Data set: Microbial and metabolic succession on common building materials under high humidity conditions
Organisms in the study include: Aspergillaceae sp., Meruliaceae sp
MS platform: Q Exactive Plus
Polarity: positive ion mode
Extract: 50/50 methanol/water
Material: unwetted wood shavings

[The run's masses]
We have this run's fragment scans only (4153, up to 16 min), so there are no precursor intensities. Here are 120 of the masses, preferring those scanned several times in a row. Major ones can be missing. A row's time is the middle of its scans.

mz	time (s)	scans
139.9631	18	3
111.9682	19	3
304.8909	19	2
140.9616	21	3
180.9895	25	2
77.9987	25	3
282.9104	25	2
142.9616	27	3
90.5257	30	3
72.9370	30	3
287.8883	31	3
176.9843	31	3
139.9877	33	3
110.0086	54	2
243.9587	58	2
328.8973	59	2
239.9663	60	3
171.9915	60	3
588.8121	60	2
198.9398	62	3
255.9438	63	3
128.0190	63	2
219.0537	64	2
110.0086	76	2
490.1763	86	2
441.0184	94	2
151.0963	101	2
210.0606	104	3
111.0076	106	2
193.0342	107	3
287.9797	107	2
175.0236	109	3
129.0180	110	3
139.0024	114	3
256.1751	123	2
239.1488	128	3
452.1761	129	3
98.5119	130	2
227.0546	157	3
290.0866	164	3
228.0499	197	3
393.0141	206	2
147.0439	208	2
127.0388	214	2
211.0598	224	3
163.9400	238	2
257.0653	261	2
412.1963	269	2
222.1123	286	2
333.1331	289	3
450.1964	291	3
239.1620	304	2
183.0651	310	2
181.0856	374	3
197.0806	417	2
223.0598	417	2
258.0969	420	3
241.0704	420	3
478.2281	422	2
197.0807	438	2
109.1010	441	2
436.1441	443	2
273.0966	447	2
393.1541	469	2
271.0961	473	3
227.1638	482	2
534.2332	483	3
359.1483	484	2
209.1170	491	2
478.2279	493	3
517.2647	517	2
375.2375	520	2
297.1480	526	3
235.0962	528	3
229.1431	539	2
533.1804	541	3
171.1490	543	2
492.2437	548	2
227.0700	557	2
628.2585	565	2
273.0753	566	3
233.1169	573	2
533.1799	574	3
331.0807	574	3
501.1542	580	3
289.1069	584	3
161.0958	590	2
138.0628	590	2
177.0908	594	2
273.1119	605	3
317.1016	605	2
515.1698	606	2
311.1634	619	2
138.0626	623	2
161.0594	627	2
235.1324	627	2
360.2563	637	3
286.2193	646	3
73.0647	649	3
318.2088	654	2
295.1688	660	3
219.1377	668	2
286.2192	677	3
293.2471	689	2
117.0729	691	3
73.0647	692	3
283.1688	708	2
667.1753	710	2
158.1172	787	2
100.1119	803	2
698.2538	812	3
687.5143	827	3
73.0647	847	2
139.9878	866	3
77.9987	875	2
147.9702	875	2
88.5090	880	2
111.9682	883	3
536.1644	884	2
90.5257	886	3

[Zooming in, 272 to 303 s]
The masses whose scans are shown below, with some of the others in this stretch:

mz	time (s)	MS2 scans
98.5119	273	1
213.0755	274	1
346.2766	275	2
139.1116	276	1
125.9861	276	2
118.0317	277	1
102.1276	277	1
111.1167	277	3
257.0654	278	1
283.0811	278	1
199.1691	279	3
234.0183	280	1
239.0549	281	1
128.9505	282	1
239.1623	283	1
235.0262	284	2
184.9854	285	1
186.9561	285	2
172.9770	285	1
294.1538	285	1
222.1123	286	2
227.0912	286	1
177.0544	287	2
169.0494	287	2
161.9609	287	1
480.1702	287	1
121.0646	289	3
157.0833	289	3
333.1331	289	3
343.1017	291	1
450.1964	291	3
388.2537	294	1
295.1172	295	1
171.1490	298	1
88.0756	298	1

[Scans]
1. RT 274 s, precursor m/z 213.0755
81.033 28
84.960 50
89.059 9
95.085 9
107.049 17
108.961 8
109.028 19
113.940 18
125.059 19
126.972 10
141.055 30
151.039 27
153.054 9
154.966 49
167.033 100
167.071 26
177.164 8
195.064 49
C10H13O5+; most likely C10H12O5 as [M+H]+. No structure assigned. Class: Organooxygen compounds.
Peaks: 195.064 C10H11O4+ loss of H2O; 167.071 C9H11O3+ loss of CH2O2; 167.033 C8H7O4+ loss of C2H6O; 153.054 C8H9O3+ loss of C2H4O2; 151.039 C8H7O3+ loss of C2H6O2; 141.055 C7H9O3+ loss of C3H4O2; 125.059 C7H9O2+ loss of C3H4O3; 109.028 C6H5O2+ loss of C4H8O3; 107.049 C7H7O+ loss of C3H6O4; 95.085 C7H11+ loss of C3H2O5; 89.059 C4H9O2+ loss of C6H4O3; 81.033 C5H5O+ loss of C5H8O4

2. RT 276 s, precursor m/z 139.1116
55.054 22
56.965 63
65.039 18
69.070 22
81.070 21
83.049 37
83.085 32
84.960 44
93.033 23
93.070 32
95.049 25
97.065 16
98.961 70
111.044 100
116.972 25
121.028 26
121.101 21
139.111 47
Composition C9H15O+; not identified further.

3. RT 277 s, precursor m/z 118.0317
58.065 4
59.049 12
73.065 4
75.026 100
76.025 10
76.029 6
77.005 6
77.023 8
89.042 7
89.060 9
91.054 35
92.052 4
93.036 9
Probably not a sample metabolite as such: aluminium adduct ion, AlC2H7N2O2+.

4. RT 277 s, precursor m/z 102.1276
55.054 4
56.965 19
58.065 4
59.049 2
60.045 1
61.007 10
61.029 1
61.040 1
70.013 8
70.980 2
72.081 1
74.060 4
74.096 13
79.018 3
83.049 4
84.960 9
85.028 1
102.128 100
Composition C6H16N+; not identified further.

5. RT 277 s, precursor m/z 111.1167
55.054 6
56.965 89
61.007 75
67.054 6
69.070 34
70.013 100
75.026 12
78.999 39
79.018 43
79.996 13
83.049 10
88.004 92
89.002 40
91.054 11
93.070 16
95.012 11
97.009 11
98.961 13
Ion formula probably C8H15+. May be an in-source fragment. Some main peaks are unassigned, so the spectrum may be mixed.

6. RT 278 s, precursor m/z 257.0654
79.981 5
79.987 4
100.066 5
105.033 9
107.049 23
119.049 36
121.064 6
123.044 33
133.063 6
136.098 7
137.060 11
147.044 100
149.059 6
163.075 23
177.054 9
Tentatively Piscidic Acid, O=C(O)C(O)C(O)(Cc1ccc(O)cc1)C(=O)O (C11H12O7, [M+H]+).
Chance of each structure for C11H12O7 [M+H]+: Piscidic Acid, O=C(O)C(O)C(O)(Cc1ccc(O)cc1)C(=O)O, p=68%; other, p=32%
Peaks: 177.054 C10H9O3+ loss of CH4O4; 149.059 C9H9O2+ loss of C2H4O5; 147.044 C9H7O2+ loss of C2H6O5; 137.060 C8H9O2+ loss of C3H4O5; 123.044 C7H7O2+ loss of C4H6O5; 121.064 C8H9O+ loss of C3H4O6; 119.049 C8H7O+ loss of C3H6O6; 107.049 C7H7O+ loss of C4H6O6; 105.033 C7H5O+ loss of C4H8O6

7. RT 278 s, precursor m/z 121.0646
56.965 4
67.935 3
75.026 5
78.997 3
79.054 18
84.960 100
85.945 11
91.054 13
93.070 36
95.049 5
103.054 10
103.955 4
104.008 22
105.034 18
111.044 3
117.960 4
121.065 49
Composition C8H9O+; not identified further. A better scan would help confirm this.

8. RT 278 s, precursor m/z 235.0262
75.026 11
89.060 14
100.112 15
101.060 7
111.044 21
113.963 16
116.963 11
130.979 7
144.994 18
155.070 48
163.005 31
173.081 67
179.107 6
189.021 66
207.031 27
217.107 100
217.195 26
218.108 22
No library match. No formula scored well. Neutral losses: CO to 207.031, CH2O2 to 189.021, SO3 to 155.070. Fragments with one fitting formula: 155.070 C8H11O3+, 111.044 C6H7O2+, 101.060 C5H9O2+, 89.060 C4H9O2+.

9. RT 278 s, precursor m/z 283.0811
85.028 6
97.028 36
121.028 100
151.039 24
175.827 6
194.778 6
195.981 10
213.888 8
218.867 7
Composition C13H15O7+; not identified further.
Peaks: 151.039 C8H7O3+ loss of C5H8O4; 121.028 C7H5O2+ loss of C6H10O5; 97.028 C5H5O2+ loss of C8H10O5; 85.028 C4H5O2+ loss of C9H10O5

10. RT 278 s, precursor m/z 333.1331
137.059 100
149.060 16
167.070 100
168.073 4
Composition C18H21O6+; not identified further.
Peaks: 167.070 C9H11O3+ loss of C9H10O3; 149.060 C9H9O2+ loss of C9H12O4; 137.059 C8H9O2+ loss of C10H12O4

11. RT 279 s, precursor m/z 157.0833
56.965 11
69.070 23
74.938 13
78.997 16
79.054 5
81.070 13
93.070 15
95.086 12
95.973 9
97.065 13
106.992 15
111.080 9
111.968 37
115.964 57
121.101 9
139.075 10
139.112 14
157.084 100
Ion formula probably C6H14NaO3+. A better scan would help confirm this. Some main peaks are unassigned, so the spectrum may be mixed.

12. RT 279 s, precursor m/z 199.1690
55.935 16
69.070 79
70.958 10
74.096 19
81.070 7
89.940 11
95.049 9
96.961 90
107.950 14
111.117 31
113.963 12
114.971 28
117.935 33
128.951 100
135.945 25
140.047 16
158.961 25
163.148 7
C12H23O2+; most likely C12H22O2 as [M+H]+. No structure assigned. Some main peaks are unassigned, so the spectrum may be mixed.

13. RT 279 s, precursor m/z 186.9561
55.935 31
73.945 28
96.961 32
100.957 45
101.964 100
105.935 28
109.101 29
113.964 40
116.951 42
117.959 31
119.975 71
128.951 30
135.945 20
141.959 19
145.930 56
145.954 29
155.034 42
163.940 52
Likely inorganic or metal-containing ion.

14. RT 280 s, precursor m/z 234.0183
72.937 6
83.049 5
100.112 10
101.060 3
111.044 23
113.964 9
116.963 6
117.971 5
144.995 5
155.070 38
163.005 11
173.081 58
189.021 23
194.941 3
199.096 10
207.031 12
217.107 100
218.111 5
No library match. No formula scored well. Fragments with one fitting formula: 111.044 C6H7O2+.

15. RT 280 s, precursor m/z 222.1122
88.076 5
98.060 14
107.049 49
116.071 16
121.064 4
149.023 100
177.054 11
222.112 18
Composition C12H16NO3+; not identified further.
Peaks: 222.112 C12H16NO3+ precursor; 177.054 C10H9O3+ loss of C2H7N; 149.023 C8H5O3+ loss of C4H11N; 116.071 C5H10NO2+ loss of C7H6O; 107.049 C7H7O+ loss of C5H9NO2; 98.060 C5H8NO+ loss of C7H8O2; 88.076 C4H10NO+ loss of C8H6O2

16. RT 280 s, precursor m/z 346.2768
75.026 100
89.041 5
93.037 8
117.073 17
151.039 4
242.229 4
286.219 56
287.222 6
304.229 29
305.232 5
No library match. Tentative formulas, best first: C19H40NO2S+, score 0.78. Top candidate: [M+H]+ of C19H39NO2S. If C19H40NO2S+: fragments: 304.229 C16H34NO2S+, 286.219 C16H32NOS+, 117.073 C6H13S+, 93.037 C3H9OS+, 89.041 C4H9S+, 75.026 C3H7S+. Neutral losses: C3H6 to 304.229.

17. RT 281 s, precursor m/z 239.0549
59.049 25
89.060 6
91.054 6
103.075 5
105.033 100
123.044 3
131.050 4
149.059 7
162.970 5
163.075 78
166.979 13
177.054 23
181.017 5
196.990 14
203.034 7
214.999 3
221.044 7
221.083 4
C11H11O6+; most likely C11H10O6 as [M+H]+. No structure assigned.
Chance of each structure for C11H10O6 [M+H]+: 2-benzoyl-2-hydroxybutanedioic acid, O=C(O)CC(O)(C(=O)O)C(=O)c1ccccc1, p=14%; other, p=86%
Peaks: 221.044 C11H9O5+ loss of H2O; 203.034 C11H7O4+ loss of 2 H2O; 177.054 C10H9O3+ loss of CH2O3; 149.059 C9H9O2+ loss of C2H2O4; 131.050 C9H7O+ loss of C2H4O5; 105.033 C7H5O+ loss of C4H6O5; 91.054 C7H7+ loss of C4H4O6; 59.049 C3H7O+ loss of C8H4O5

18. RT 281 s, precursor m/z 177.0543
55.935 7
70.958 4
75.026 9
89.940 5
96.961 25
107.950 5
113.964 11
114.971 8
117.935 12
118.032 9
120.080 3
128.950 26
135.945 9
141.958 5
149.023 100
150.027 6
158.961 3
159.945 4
Likely Monoethyl phthalate, CCOC(=O)c1ccccc1C(=O)O or a close isomer (C10H10O4, [M+H-H2O]+).
Chance of each structure for C10H10O4 [M+H-H2O]+: Monoethyl phthalate, CCOC(=O)c1ccccc1C(=O)O, p=26%; other, p=74%
Peaks: 149.023 C8H5O3+ loss of C2H4

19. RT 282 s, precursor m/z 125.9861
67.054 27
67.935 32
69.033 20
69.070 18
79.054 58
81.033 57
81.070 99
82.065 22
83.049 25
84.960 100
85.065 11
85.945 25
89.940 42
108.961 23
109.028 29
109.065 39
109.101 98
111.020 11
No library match. No formula scored well.

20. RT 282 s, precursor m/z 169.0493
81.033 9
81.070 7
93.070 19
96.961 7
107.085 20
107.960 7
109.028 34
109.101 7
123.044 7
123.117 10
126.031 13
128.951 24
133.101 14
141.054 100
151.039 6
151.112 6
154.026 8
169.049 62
C8H9O4+; most likely C8H8O4 as [M+H]+. No structure assigned.
Chance of each structure for C8H8O4 [M+H]+: 2,6-Dimethoxyquinone, COC1=CC(=O)C=C(OC)C1=O, p=16%; 2,5-Dimethoxy-1,4-benzoquinone, COC1=CC(=O)C(OC)=CC1=O, p=10%; 4,5-dimethoxycyclohexa-3,5-diene-1,2-dione, COC1=CC(=O)C(=O)C=C1OC, p=4%; 3,5-dimethoxycyclohexa-3,5-diene-1,2-dione, COC1=CC(=O)C(=O)C(OC)=C1, p=4%; other, p=66%
Peaks: 169.049 C8H9O4+ precursor; 151.039 C8H7O3+ loss of H2O; 141.054 C7H9O3+ loss of CO; 126.031 C6H6O3+•; 123.044 C7H7O2+ loss of CH2O2; 109.028 C6H5O2+ loss of C2H4O2; 81.070 C6H9+ loss of C2O4; 81.033 C5H5O+ loss of C3H4O3

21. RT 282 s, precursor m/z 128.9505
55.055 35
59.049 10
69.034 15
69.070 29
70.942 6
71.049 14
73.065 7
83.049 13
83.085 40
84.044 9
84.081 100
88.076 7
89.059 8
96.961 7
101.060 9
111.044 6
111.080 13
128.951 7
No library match. No formula scored well.

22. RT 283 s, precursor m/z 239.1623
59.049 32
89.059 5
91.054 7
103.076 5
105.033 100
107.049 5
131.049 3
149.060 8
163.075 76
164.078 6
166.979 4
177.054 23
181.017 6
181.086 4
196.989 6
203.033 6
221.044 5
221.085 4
Ion formula probably C12H24NaO3+. This spectrum alone may not be enough to confirm it.

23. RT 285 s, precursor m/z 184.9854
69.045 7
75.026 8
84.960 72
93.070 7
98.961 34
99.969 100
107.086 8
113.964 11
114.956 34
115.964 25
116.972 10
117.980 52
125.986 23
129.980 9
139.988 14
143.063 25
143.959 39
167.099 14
Likely inorganic or metal-containing ion.

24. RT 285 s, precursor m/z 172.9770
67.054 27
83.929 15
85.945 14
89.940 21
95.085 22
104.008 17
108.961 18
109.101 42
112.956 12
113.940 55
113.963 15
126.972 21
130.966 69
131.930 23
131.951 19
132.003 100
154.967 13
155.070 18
Probably not a sample metabolite as such: iron adduct ion, FeC4H7NO3+.

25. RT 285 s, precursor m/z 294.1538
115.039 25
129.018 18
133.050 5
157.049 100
[M+NH4]+ of C12H20O7, probably Triethyl citrate, CCOC(=O)CC(O)(CC(=O)OCC)C(=O)OCC. Class: Carboxylic acids and derivatives.
Chance of each structure for C12H20O7 [M+NH4]+: Triethyl citrate, CCOC(=O)CC(O)(CC(=O)OCC)C(=O)OCC, p=88%; other, p=12%
Peaks: 157.049 C7H9O4+; 133.050 C5H9O4+ loss of C7H15NO3; 129.018 C5H5O4+; 115.039 C5H7O3+ loss of C7H17NO4

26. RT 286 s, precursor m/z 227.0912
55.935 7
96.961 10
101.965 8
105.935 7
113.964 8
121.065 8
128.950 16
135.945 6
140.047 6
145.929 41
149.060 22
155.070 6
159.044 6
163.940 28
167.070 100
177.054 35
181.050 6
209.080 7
C11H15O5+; most likely C11H14O5 as [M+H]+. No structure assigned.
Peaks: 209.080 C11H13O4+ loss of H2O; 181.050 C9H9O4+ loss of C2H6O; 177.054 C10H9O3+; 167.070 C9H11O3+ loss of C2H4O2; 159.044 C10H7O2+; 155.070 C8H11O3+ loss of C3H4O2; 149.060 C9H9O2+ loss of C2H6O3; 121.065 C8H9O+ loss of C3H6O4

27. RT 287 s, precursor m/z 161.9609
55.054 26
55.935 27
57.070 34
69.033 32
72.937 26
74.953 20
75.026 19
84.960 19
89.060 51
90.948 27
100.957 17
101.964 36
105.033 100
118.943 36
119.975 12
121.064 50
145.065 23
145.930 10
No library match. No formula scored well.

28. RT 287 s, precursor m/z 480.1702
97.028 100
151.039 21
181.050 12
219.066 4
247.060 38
C19H30NO13+; most likely C19H26O13 as [M+NH4]+. No structure assigned. Class: Tannins.
Chance of each structure for C19H26O13 [M+NH4]+: COc1cc(C(=O)OCC2(O)COC(OCC3OC(O)C(O)C(O)C3O)C2O)ccc1O, p=23%; other, p=77%
Peaks: 247.060 C13H11O5+; 219.066 C12H11O4+; 181.050 C9H9O4+; 151.039 C8H7O3+; 97.028 C5H5O2+

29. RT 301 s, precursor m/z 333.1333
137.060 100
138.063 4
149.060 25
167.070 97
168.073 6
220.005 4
Composition C18H21O6+; not identified further.
Peaks: 167.070 C9H11O3+ loss of C9H10O3; 149.060 C9H9O2+ loss of C9H12O4; 137.060 C8H9O2+ loss of C10H12O4

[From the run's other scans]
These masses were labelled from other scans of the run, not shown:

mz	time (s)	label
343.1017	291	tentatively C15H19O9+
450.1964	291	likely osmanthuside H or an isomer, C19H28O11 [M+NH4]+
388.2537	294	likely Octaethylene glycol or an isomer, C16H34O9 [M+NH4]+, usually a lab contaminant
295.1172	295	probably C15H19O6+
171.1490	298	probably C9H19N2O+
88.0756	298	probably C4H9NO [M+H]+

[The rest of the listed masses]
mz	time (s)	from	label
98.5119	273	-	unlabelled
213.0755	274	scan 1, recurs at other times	probably C10H12O5 [M+H]+ (perhaps background, or a peak's tail)
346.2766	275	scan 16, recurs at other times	unlabelled (perhaps background, or a peak's tail)
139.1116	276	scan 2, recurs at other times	probably C9H15O+ (perhaps background, or a peak's tail)
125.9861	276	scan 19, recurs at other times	unlabelled (perhaps background, or a peak's tail)
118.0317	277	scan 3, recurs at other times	probably an aluminium adduct ion (perhaps background, or a peak's tail)
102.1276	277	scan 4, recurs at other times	probably C6H16N+ (perhaps background, or a peak's tail)
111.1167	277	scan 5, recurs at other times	tentatively C8H15+ (the spectrum may be mixed) (perhaps background, or a peak's tail)
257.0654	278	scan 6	tentatively Piscidic Acid, C11H12O7 [M+H]+
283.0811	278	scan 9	C13H15O7+
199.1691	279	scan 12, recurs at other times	probably C12H22O2 [M+H]+ (the spectrum may be mixed) (perhaps background, or a peak's tail)
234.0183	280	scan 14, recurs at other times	unlabelled (perhaps background, or a peak's tail)
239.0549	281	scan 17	probably C11H10O6 [M+H]+
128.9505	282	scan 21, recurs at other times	unlabelled (perhaps background, or a peak's tail)
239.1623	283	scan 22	tentatively C12H24NaO3+
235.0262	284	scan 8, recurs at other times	unlabelled (perhaps background, or a peak's tail)
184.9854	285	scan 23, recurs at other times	probably an inorganic or metal-containing ion (perhaps background, or a peak's tail)
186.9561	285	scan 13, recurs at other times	probably an inorganic or metal-containing ion (perhaps background, or a peak's tail)
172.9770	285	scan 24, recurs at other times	probably an iron adduct ion (perhaps background, or a peak's tail)
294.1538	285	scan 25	likely Triethyl citrate, C12H20O7 [M+NH4]+, usually a lab contaminant
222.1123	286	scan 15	C12H16NO3+
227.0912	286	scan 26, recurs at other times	probably C11H14O5 [M+H]+ (perhaps background, or a peak's tail)
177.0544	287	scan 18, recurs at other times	likely Monoethyl phthalate or an isomer, C10H10O4 [M+H-H2O]+, usually a lab contaminant (perhaps background, or a peak's tail)
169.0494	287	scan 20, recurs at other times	probably C8H8O4 [M+H]+ (perhaps background, or a peak's tail)
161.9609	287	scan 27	unlabelled
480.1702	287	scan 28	probably C19H26O13 [M+NH4]+
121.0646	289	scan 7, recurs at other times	probably C8H9O+ (perhaps background, or a peak's tail)
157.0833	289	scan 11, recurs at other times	tentatively C6H14NaO3+ (the spectrum may be mixed) (perhaps background, or a peak's tail)
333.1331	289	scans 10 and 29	C18H21O6+